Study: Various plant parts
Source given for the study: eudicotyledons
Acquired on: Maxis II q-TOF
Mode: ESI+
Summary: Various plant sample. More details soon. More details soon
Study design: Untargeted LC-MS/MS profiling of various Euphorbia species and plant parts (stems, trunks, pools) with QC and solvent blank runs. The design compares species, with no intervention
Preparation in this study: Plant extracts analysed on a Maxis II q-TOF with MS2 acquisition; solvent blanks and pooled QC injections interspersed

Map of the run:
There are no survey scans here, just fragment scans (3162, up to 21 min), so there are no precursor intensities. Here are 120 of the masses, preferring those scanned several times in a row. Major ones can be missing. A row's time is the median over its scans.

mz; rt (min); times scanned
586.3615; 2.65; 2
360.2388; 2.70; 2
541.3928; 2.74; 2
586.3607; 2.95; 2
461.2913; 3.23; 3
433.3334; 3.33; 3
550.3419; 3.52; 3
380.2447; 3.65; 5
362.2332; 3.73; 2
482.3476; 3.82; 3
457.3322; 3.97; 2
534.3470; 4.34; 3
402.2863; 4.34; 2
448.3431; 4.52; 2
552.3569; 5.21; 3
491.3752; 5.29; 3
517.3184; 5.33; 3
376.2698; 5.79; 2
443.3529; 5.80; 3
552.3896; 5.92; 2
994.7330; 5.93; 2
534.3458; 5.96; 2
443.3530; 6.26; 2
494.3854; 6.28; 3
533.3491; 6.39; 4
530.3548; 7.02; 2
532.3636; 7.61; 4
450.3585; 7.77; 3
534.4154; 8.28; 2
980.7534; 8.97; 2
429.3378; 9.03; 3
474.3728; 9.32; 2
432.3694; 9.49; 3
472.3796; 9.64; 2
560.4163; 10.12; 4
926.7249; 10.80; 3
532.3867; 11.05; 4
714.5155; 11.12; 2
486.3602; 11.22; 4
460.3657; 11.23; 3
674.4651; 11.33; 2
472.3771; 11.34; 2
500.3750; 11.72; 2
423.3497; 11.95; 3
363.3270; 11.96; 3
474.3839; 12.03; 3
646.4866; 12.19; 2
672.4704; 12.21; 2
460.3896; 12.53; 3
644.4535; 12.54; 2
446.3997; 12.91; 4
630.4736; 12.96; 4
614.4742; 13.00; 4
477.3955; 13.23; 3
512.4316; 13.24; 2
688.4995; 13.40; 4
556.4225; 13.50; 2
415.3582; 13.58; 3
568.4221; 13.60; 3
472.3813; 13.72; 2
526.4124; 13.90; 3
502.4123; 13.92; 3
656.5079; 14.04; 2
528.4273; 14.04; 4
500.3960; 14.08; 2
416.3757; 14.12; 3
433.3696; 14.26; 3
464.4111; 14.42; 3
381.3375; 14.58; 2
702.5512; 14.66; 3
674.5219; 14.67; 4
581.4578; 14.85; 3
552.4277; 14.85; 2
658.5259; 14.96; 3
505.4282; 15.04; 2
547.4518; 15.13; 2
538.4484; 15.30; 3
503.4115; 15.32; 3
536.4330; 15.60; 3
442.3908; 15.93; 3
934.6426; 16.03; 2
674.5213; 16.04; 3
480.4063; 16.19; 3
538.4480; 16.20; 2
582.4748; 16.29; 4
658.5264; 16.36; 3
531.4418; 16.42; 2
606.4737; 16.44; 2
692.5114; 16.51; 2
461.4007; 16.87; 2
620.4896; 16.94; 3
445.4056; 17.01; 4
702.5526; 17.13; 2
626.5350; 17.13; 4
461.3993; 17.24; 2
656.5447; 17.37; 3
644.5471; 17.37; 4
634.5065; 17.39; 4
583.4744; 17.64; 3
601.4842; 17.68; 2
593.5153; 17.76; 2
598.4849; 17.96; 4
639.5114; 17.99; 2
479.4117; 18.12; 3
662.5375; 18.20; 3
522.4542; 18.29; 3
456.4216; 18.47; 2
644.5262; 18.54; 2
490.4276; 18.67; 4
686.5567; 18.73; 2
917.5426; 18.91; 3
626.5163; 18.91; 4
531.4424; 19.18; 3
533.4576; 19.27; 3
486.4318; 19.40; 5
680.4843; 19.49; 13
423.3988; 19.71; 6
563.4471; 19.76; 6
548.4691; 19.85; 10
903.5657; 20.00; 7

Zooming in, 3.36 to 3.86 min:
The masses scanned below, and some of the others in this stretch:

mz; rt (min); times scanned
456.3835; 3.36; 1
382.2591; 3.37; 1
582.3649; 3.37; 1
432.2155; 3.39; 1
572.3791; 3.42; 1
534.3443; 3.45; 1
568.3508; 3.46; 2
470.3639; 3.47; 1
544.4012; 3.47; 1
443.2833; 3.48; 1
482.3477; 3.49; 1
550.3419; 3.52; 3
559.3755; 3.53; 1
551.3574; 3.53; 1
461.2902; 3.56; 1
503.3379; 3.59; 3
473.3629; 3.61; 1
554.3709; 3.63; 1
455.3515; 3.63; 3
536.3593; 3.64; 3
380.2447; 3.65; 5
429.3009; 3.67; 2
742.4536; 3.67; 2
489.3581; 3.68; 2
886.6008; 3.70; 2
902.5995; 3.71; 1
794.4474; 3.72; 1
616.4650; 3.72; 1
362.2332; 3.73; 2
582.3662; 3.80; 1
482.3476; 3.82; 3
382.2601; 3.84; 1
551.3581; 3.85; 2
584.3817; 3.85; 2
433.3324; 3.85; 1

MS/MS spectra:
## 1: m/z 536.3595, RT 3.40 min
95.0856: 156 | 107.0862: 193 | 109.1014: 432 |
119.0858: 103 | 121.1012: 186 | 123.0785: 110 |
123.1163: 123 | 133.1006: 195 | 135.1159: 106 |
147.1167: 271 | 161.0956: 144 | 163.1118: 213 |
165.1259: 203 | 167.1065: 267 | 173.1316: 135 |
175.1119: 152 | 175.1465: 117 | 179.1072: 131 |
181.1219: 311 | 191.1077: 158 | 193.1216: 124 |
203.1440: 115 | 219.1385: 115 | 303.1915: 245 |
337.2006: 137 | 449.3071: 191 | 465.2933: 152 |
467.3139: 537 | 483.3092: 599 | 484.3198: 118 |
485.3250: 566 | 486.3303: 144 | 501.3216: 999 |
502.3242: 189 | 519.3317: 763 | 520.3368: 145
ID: Likely formula C30H46O7 ([M+NH4]+, ion C30H50NO7+). Estimated probability 0.96.
Peak assignments:
  95.0856: C7H11+
  107.0862: C8H11+
  109.1014: C8H13+
  119.0858: C9H11+
  161.0956: C11H13O+
  163.1118: C11H15O+
  167.1065: C10H15O2+
  175.1119: C12H15O+
  179.1072: C11H15O2+
  181.1219: C11H17O2+
  191.1077: C12H15O2+
  203.1440: C14H19O+
  219.1385: C14H19O2+
  337.2006: C19H29O5+ (loss of C11H21NO2)
  483.3092: C30H43O5+ (loss of 2 H2O + NH3)
  484.3198: C30H44O5+•
  501.3216: C30H45O6+ (loss of H2O + NH3)
  519.3317: C30H47O7+ (loss of NH3)

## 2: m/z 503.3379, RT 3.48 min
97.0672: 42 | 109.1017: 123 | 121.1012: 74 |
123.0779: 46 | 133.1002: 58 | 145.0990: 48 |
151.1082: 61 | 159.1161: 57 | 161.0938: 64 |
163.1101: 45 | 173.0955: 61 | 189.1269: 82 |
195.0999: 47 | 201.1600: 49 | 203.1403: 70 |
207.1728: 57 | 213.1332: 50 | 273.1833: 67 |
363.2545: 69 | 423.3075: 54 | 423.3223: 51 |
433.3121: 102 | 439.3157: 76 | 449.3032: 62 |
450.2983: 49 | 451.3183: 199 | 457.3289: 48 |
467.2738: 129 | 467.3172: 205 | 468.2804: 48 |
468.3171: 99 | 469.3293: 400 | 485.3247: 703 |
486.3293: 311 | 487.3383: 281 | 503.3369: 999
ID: Best ion formula, uncertain: C30H47O6+. This scan alone may not settle the call.

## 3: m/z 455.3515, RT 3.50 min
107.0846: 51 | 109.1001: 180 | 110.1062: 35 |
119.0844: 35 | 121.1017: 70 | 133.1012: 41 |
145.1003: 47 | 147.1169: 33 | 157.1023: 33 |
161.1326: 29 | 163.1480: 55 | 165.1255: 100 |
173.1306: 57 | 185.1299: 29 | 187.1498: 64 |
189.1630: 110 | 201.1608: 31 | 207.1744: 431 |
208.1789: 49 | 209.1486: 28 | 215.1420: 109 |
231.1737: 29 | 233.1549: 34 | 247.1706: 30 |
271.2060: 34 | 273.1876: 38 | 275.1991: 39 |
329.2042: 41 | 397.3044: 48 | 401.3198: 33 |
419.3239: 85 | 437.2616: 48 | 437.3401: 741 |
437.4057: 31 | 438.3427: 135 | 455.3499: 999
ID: Candidate ion formulas, none certain: C28H48NaO3+, score 0.18. Mass differences fit H2O to 437.3401.

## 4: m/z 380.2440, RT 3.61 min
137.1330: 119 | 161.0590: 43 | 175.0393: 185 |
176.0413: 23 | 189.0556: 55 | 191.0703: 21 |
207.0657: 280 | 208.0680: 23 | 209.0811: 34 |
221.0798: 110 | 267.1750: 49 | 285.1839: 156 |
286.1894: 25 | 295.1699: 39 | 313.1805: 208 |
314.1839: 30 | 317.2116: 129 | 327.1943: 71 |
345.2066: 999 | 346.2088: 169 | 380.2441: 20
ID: Likely formula C21H30O5 ([M+NH4]+, ion C21H34NO5+). Estimated probability 0.88.
Peak assignments:
  137.1330: C10H17+
  175.0393: C10H7O3+
  189.0556: C11H9O3+
  207.0657: C11H11O4+ (loss of C10H23NO)
  267.1750: C19H23O+
  313.1805: C20H25O3+
  317.2116: C20H29O3+ (loss of CH5NO2)
  345.2066: C21H29O4+ (loss of H2O + NH3)
  380.2441: C21H34NO5+ precursor
Ranked candidates for C21H30O5 [M+NH4]+:
  COC(=O)C(C)=C1C(=O)C(O)C2C3(C)CCCC(C)(C)C3CCC23OC13, p=0.13
  C=C(C(=O)OC)C1=CC2(O)CCC3C(C)(C)CCCC3(C)C2C(O)C1=O, p=0.04
  COC(=O)C1C2=CC(=O)OC2(O)CC2C1CCC1C(C)(C)CCCC21C (in silico), p=0.03
  COC(=O)C1c2ccoc2CC2C1C(O)C(O)C1C(C)(C)CCCC21C, p=0.03
  none of these, p=0.77

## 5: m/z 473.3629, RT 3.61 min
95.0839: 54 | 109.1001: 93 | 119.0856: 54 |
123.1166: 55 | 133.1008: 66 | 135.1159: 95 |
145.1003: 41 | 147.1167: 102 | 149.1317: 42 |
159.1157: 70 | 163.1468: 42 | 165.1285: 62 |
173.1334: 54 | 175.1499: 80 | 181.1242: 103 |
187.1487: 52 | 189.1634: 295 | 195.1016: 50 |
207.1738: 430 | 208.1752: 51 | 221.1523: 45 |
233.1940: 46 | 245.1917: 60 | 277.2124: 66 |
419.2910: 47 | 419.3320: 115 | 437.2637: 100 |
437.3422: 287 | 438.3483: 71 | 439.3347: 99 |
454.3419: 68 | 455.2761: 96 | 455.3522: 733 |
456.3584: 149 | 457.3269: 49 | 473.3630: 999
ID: Ion formula C30H49O4+; adduct and structure open. Estimated probability 1.00.
Peak assignments:
  119.0856: C9H11+
  165.1285: C11H17O+
  173.1334: C13H17+
  181.1242: C11H17O2+
  187.1487: C14H19+
  189.1634: C14H21+
  195.1016: C11H15O3+
  207.1738: C14H23O+
  245.1917: C17H25O+
  419.3320: C30H43O+ (loss of 3 H2O)
  437.3422: C30H45O2+ (loss of 2 H2O)
  455.3522: C30H47O3+ (loss of H2O)
  473.3630: C30H49O4+ precursor

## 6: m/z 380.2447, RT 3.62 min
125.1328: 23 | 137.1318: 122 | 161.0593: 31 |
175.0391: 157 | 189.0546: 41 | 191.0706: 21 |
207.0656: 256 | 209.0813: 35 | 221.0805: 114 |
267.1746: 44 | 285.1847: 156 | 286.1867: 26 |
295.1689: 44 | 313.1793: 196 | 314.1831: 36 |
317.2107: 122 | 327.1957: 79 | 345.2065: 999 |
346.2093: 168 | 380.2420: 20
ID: Likely formula C21H30O5 ([M+NH4]+, ion C21H34NO5+). Estimated probability 0.88.
Peak assignments:
  175.0391: C10H7O3+
  189.0546: C11H9O3+
  207.0656: C11H11O4+ (loss of C10H23NO)
  221.0805: C12H13O4+ (loss of C9H21NO)
  267.1746: C19H23O+
  285.1847: C19H25O2+
  295.1689: C20H23O2+
  313.1793: C20H25O3+
  317.2107: C20H29O3+ (loss of CH5NO2)
  327.1957: C21H27O3+ (loss of 2 H2O + NH3)
  345.2065: C21H29O4+ (loss of H2O + NH3)
  380.2420: C21H34NO5+ precursor
Ranked candidates for C21H30O5 [M+NH4]+:
  COC(=O)C(C)=C1C(=O)C(O)C2C3(C)CCCC(C)(C)C3CCC23OC13, p=0.13
  C=C(C(=O)OC)C1=CC2(O)CCC3C(C)(C)CCCC3(C)C2C(O)C1=O, p=0.04
  COC(=O)C1C2=CC(=O)OC2(O)CC2C1CCC1C(C)(C)CCCC21C (in silico), p=0.03
  COC(=O)C1c2ccoc2CC2C1C(O)C(O)C1C(C)(C)CCCC21C, p=0.03
  none of these, p=0.77

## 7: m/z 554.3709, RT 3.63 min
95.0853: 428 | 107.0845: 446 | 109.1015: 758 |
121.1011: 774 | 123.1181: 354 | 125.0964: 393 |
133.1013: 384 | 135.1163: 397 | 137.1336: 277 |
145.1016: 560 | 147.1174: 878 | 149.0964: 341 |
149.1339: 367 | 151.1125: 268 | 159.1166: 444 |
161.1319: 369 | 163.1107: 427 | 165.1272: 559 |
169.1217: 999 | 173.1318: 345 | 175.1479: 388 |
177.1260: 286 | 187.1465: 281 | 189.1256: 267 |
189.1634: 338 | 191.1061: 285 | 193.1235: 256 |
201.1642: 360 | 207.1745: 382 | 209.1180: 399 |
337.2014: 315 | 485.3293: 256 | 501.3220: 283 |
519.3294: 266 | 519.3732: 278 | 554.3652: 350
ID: Best ion formula, uncertain: C30H52NO8+. Another ion of the same compound would help confirm this. Estimated probability 0.80.
Peak assignments:
  95.0853: C7H11+
  109.1015: C8H13+
  125.0964: C8H13O+
  137.1336: C10H17+
  145.1016: C11H13+
  149.0964: C10H13O+
  151.1125: C10H15O+
  165.1272: C11H17O+
  189.1634: C14H21+
  191.1061: C12H15O2+
  193.1235: C12H17O2+
  201.1642: C15H21+
  207.1745: C14H23O+
  209.1180: C12H17O3+
  337.2014: C19H29O5+
  501.3220: C30H45O6+ (loss of 2 H2O + NH3)
  554.3652: C30H52NO8+ precursor

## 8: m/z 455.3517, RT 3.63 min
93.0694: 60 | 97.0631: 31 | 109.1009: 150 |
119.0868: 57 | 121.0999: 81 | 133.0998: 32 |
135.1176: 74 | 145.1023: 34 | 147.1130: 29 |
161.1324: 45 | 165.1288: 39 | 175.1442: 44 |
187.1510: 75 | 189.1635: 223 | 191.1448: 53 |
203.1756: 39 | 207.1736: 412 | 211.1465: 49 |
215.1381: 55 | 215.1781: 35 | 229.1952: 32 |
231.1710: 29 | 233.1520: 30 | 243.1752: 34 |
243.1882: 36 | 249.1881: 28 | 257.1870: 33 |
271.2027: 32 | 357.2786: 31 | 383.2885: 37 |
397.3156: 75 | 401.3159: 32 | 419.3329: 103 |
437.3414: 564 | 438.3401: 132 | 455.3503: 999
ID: Ion formula C30H47O3+; adduct and structure open. Estimated probability 0.99.
Peak assignments:
  93.0694: C7H9+
  109.1009: C8H13+
  119.0868: C9H11+
  145.1023: C11H13+
  165.1288: C11H17O+
  189.1635: C14H21+
  191.1448: C13H19O+
  229.1952: C17H25+
  243.1752: C17H23O+
  357.2786: C24H37O2+ (loss of C6H10O)
  419.3329: C30H43O+ (loss of 2 H2O)
  437.3414: C30H45O2+ (loss of H2O)
  455.3503: C30H47O3+ precursor
Ranked candidates for C30H46O3 [M+H]+:
  Elemonic acid, CC(C)=CCCC(C(=O)O)C1CCC2(C)C3=C(CCC12C)C1(C)CCC(=O)C(C)(C)C1CC3, p=0.13
  none of these, p=0.87

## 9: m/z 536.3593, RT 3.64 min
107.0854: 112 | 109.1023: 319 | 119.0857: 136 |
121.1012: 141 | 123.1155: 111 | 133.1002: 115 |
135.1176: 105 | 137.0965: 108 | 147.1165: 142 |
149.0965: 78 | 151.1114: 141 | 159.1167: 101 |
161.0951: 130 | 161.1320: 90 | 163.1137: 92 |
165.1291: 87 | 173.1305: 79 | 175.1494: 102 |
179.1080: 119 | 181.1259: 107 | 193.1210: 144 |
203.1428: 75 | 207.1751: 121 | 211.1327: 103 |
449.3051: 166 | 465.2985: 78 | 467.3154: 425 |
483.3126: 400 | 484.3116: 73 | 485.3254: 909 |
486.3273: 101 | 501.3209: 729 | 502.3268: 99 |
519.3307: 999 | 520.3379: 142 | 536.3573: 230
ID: Likely formula C30H46O7 ([M+NH4]+, ion C30H50NO7+). Estimated probability 0.97.
Peak assignments:
  107.0854: C8H11+
  109.1023: C8H13+
  119.0857: C9H11+
  137.0965: C9H13O+
  149.0965: C10H13O+
  151.1114: C10H15O+
  165.1291: C11H17O+
  179.1080: C11H15O2+
  203.1428: C14H19O+
  207.1751: C14H23O+
  211.1327: C12H19O3+
  483.3126: C30H43O5+ (loss of 2 H2O + NH3)
  501.3209: C30H45O6+ (loss of H2O + NH3)
  519.3307: C30H47O7+ (loss of NH3)
  536.3573: C30H50NO7+ precursor

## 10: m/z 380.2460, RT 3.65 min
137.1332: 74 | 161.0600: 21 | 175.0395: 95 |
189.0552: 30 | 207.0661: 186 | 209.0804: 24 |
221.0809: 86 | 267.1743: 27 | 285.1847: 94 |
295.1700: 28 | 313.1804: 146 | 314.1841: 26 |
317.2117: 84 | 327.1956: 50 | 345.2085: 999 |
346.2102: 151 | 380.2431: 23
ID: Likely formula C21H30O5 ([M+NH4]+, ion C21H34NO5+). Estimated probability 0.88.
Peak assignments:
  137.1332: C10H17+
  175.0395: C10H7O3+
  207.0661: C11H11O4+ (loss of C10H23NO)
  221.0809: C12H13O4+ (loss of C9H21NO)
  285.1847: C19H25O2+
  313.1804: C20H25O3+
  317.2117: C20H29O3+ (loss of CH5NO2)
  327.1956: C21H27O3+ (loss of 2 H2O + NH3)
  345.2085: C21H29O4+ (loss of H2O + NH3)
  380.2431: C21H34NO5+ precursor
Ranked candidates for C21H30O5 [M+NH4]+:
  COC(=O)C(C)=C1C(=O)C(O)C2C3(C)CCCC(C)(C)C3CCC23OC13, p=0.13
  C=C(C(=O)OC)C1=CC2(O)CCC3C(C)(C)CCCC3(C)C2C(O)C1=O, p=0.04
  COC(=O)C1C2=CC(=O)OC2(O)CC2C1CCC1C(C)(C)CCCC21C (in silico), p=0.03
  COC(=O)C1c2ccoc2CC2C1C(O)C(O)C1C(C)(C)CCCC21C, p=0.03
  none of these, p=0.77

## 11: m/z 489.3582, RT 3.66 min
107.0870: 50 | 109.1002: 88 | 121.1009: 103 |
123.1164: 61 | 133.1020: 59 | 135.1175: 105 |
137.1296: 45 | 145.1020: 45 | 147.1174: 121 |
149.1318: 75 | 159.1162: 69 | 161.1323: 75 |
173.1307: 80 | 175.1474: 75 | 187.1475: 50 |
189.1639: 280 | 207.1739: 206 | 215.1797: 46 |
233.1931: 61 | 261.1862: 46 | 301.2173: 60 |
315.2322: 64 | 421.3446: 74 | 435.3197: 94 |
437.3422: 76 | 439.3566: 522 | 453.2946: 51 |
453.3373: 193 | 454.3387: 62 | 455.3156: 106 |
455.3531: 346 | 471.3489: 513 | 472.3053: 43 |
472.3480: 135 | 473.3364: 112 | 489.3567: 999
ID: Likely formula C30H48O5 ([M+H]+, ion C30H49O5+). Estimated probability 0.83.
Peak assignments:
  107.0870: C8H11+
  145.1020: C11H13+
  189.1639: C14H21+
  207.1739: C14H23O+
  215.1797: C16H23+
  261.1862: C17H25O2+
  301.2173: C20H29O2+ (loss of C10H20O3)
  315.2322: C21H31O2+ (loss of C9H18O3)
  453.3373: C30H45O3+ (loss of 2 H2O)
  455.3156: C29H43O4+
  471.3489: C30H47O4+ (loss of H2O)
  489.3567: C30H49O5+ precursor

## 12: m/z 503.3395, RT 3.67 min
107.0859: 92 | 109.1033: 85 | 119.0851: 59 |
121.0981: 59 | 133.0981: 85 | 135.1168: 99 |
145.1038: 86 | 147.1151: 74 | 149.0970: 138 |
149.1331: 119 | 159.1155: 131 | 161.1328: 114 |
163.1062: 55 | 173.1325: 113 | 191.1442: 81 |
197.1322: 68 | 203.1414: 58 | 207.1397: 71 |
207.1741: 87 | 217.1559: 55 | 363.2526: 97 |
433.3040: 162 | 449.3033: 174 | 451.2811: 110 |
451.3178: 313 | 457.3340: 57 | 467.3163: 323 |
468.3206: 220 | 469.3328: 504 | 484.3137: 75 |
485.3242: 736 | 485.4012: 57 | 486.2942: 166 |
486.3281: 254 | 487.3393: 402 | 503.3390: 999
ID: Best ion formula, uncertain: C30H47O6+. This scan alone may not settle the call.

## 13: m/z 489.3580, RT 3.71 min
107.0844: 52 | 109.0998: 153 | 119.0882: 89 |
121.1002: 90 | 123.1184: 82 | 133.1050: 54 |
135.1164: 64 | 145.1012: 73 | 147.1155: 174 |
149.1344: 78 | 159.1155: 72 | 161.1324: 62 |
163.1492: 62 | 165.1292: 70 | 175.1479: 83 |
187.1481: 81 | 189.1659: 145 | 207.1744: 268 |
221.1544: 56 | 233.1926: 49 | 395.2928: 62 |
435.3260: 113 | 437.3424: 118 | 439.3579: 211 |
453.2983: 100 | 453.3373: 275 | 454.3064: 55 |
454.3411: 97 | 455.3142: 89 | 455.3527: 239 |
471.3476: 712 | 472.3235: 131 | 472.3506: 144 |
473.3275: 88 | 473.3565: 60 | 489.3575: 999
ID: Likely formula C30H48O5 ([M+H]+, ion C30H49O5+).

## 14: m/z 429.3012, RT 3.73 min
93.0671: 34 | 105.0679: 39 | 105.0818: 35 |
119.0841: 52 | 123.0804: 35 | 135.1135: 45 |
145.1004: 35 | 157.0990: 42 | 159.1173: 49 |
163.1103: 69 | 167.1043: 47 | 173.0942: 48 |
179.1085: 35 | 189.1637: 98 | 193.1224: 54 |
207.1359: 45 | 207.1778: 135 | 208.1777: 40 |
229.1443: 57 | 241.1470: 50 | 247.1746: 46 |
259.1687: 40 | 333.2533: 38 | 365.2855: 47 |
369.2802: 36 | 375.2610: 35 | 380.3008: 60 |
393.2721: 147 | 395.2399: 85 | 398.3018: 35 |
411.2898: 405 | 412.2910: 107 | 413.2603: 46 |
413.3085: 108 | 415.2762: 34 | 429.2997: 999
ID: Best ion formula, uncertain: C27H41O4+.

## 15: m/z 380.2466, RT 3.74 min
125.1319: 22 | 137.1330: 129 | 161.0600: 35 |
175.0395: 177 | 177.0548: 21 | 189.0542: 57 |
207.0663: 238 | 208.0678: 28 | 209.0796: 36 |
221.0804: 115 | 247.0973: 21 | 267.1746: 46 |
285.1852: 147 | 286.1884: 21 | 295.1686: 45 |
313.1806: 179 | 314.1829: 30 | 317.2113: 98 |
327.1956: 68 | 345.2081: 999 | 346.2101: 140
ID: Likely formula C21H30O5 ([M+NH4]+, ion C21H34NO5+). Estimated probability 0.88.
Peak assignments:
  137.1330: C10H17+
  175.0395: C10H7O3+
  189.0542: C11H9O3+
  207.0663: C11H11O4+ (loss of C10H23NO)
  221.0804: C12H13O4+ (loss of C9H21NO)
  267.1746: C19H23O+
  285.1852: C19H25O2+
  295.1686: C20H23O2+
  313.1806: C20H25O3+
  317.2113: C20H29O3+ (loss of CH5NO2)
  327.1956: C21H27O3+ (loss of 2 H2O + NH3)
  345.2081: C21H29O4+ (loss of H2O + NH3)
Ranked candidates for C21H30O5 [M+NH4]+:
  COC(=O)C(C)=C1C(=O)C(O)C2C3(C)CCCC(C)(C)C3CCC23OC13, p=0.13
  C=C(C(=O)OC)C1=CC2(O)CCC3C(C)(C)CCCC3(C)C2C(O)C1=O, p=0.04
  COC(=O)C1C2=CC(=O)OC2(O)CC2C1CCC1C(C)(C)CCCC21C (in silico), p=0.03
  COC(=O)C1c2ccoc2CC2C1C(O)C(O)C1C(C)(C)CCCC21C, p=0.03
  none of these, p=0.77

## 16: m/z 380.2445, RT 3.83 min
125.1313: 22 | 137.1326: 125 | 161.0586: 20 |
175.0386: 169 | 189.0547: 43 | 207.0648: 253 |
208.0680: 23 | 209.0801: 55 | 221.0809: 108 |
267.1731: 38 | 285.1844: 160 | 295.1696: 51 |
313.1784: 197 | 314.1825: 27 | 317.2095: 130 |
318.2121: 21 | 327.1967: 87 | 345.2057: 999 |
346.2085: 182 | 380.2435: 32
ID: Likely formula C21H30O5 ([M+NH4]+, ion C21H34NO5+). Estimated probability 0.88.
Peak assignments:
  137.1326: C10H17+
  175.0386: C10H7O3+
  189.0547: C11H9O3+
  207.0648: C11H11O4+ (loss of C10H23NO)
  221.0809: C12H13O4+ (loss of C9H21NO)
  285.1844: C19H25O2+
  295.1696: C20H23O2+
  327.1967: C21H27O3+ (loss of 2 H2O + NH3)
  345.2057: C21H29O4+ (loss of H2O + NH3)
  380.2435: C21H34NO5+ precursor
Ranked candidates for C21H30O5 [M+NH4]+:
  COC(=O)C(C)=C1C(=O)C(O)C2C3(C)CCCC(C)(C)C3CCC23OC13, p=0.13
  C=C(C(=O)OC)C1=CC2(O)CCC3C(C)(C)CCCC3(C)C2C(O)C1=O, p=0.04
  COC(=O)C1C2=CC(=O)OC2(O)CC2C1CCC1C(C)(C)CCCC21C (in silico), p=0.03
  COC(=O)C1c2ccoc2CC2C1C(O)C(O)C1C(C)(C)CCCC21C, p=0.03
  none of these, p=0.77

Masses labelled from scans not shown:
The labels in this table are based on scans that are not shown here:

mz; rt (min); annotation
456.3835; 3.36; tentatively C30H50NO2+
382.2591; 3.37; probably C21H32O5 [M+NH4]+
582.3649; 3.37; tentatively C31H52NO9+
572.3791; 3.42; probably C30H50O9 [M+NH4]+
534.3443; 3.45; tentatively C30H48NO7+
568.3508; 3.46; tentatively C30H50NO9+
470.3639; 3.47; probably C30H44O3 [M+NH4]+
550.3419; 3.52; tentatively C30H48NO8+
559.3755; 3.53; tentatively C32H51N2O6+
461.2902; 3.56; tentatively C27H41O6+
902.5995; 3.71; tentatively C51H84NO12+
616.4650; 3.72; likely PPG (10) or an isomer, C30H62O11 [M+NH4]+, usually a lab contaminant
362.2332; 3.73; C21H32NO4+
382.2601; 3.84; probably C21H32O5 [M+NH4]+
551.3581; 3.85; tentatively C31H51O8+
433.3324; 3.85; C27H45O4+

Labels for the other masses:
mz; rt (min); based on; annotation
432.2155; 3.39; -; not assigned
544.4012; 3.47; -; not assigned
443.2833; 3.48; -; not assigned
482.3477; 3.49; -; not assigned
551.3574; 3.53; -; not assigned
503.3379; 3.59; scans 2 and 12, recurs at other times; tentatively C30H47O6+ (perhaps background, or a peak's tail)
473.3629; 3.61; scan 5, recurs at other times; C30H49O4+ (perhaps background, or a peak's tail)
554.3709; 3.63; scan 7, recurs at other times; tentatively C30H52NO8+ (perhaps background, or a peak's tail)
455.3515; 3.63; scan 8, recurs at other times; C30H47O3+ (perhaps background, or a peak's tail)
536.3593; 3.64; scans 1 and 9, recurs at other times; probably C30H46O7 [M+NH4]+ (perhaps background, or a peak's tail)
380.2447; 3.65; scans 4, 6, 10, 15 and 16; probably C21H30O5 [M+NH4]+
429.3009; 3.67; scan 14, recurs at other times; tentatively C27H41O4+ (perhaps background, or a peak's tail)
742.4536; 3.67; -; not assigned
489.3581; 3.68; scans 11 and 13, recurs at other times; probably C30H48O5 [M+H]+ (perhaps background, or a peak's tail)
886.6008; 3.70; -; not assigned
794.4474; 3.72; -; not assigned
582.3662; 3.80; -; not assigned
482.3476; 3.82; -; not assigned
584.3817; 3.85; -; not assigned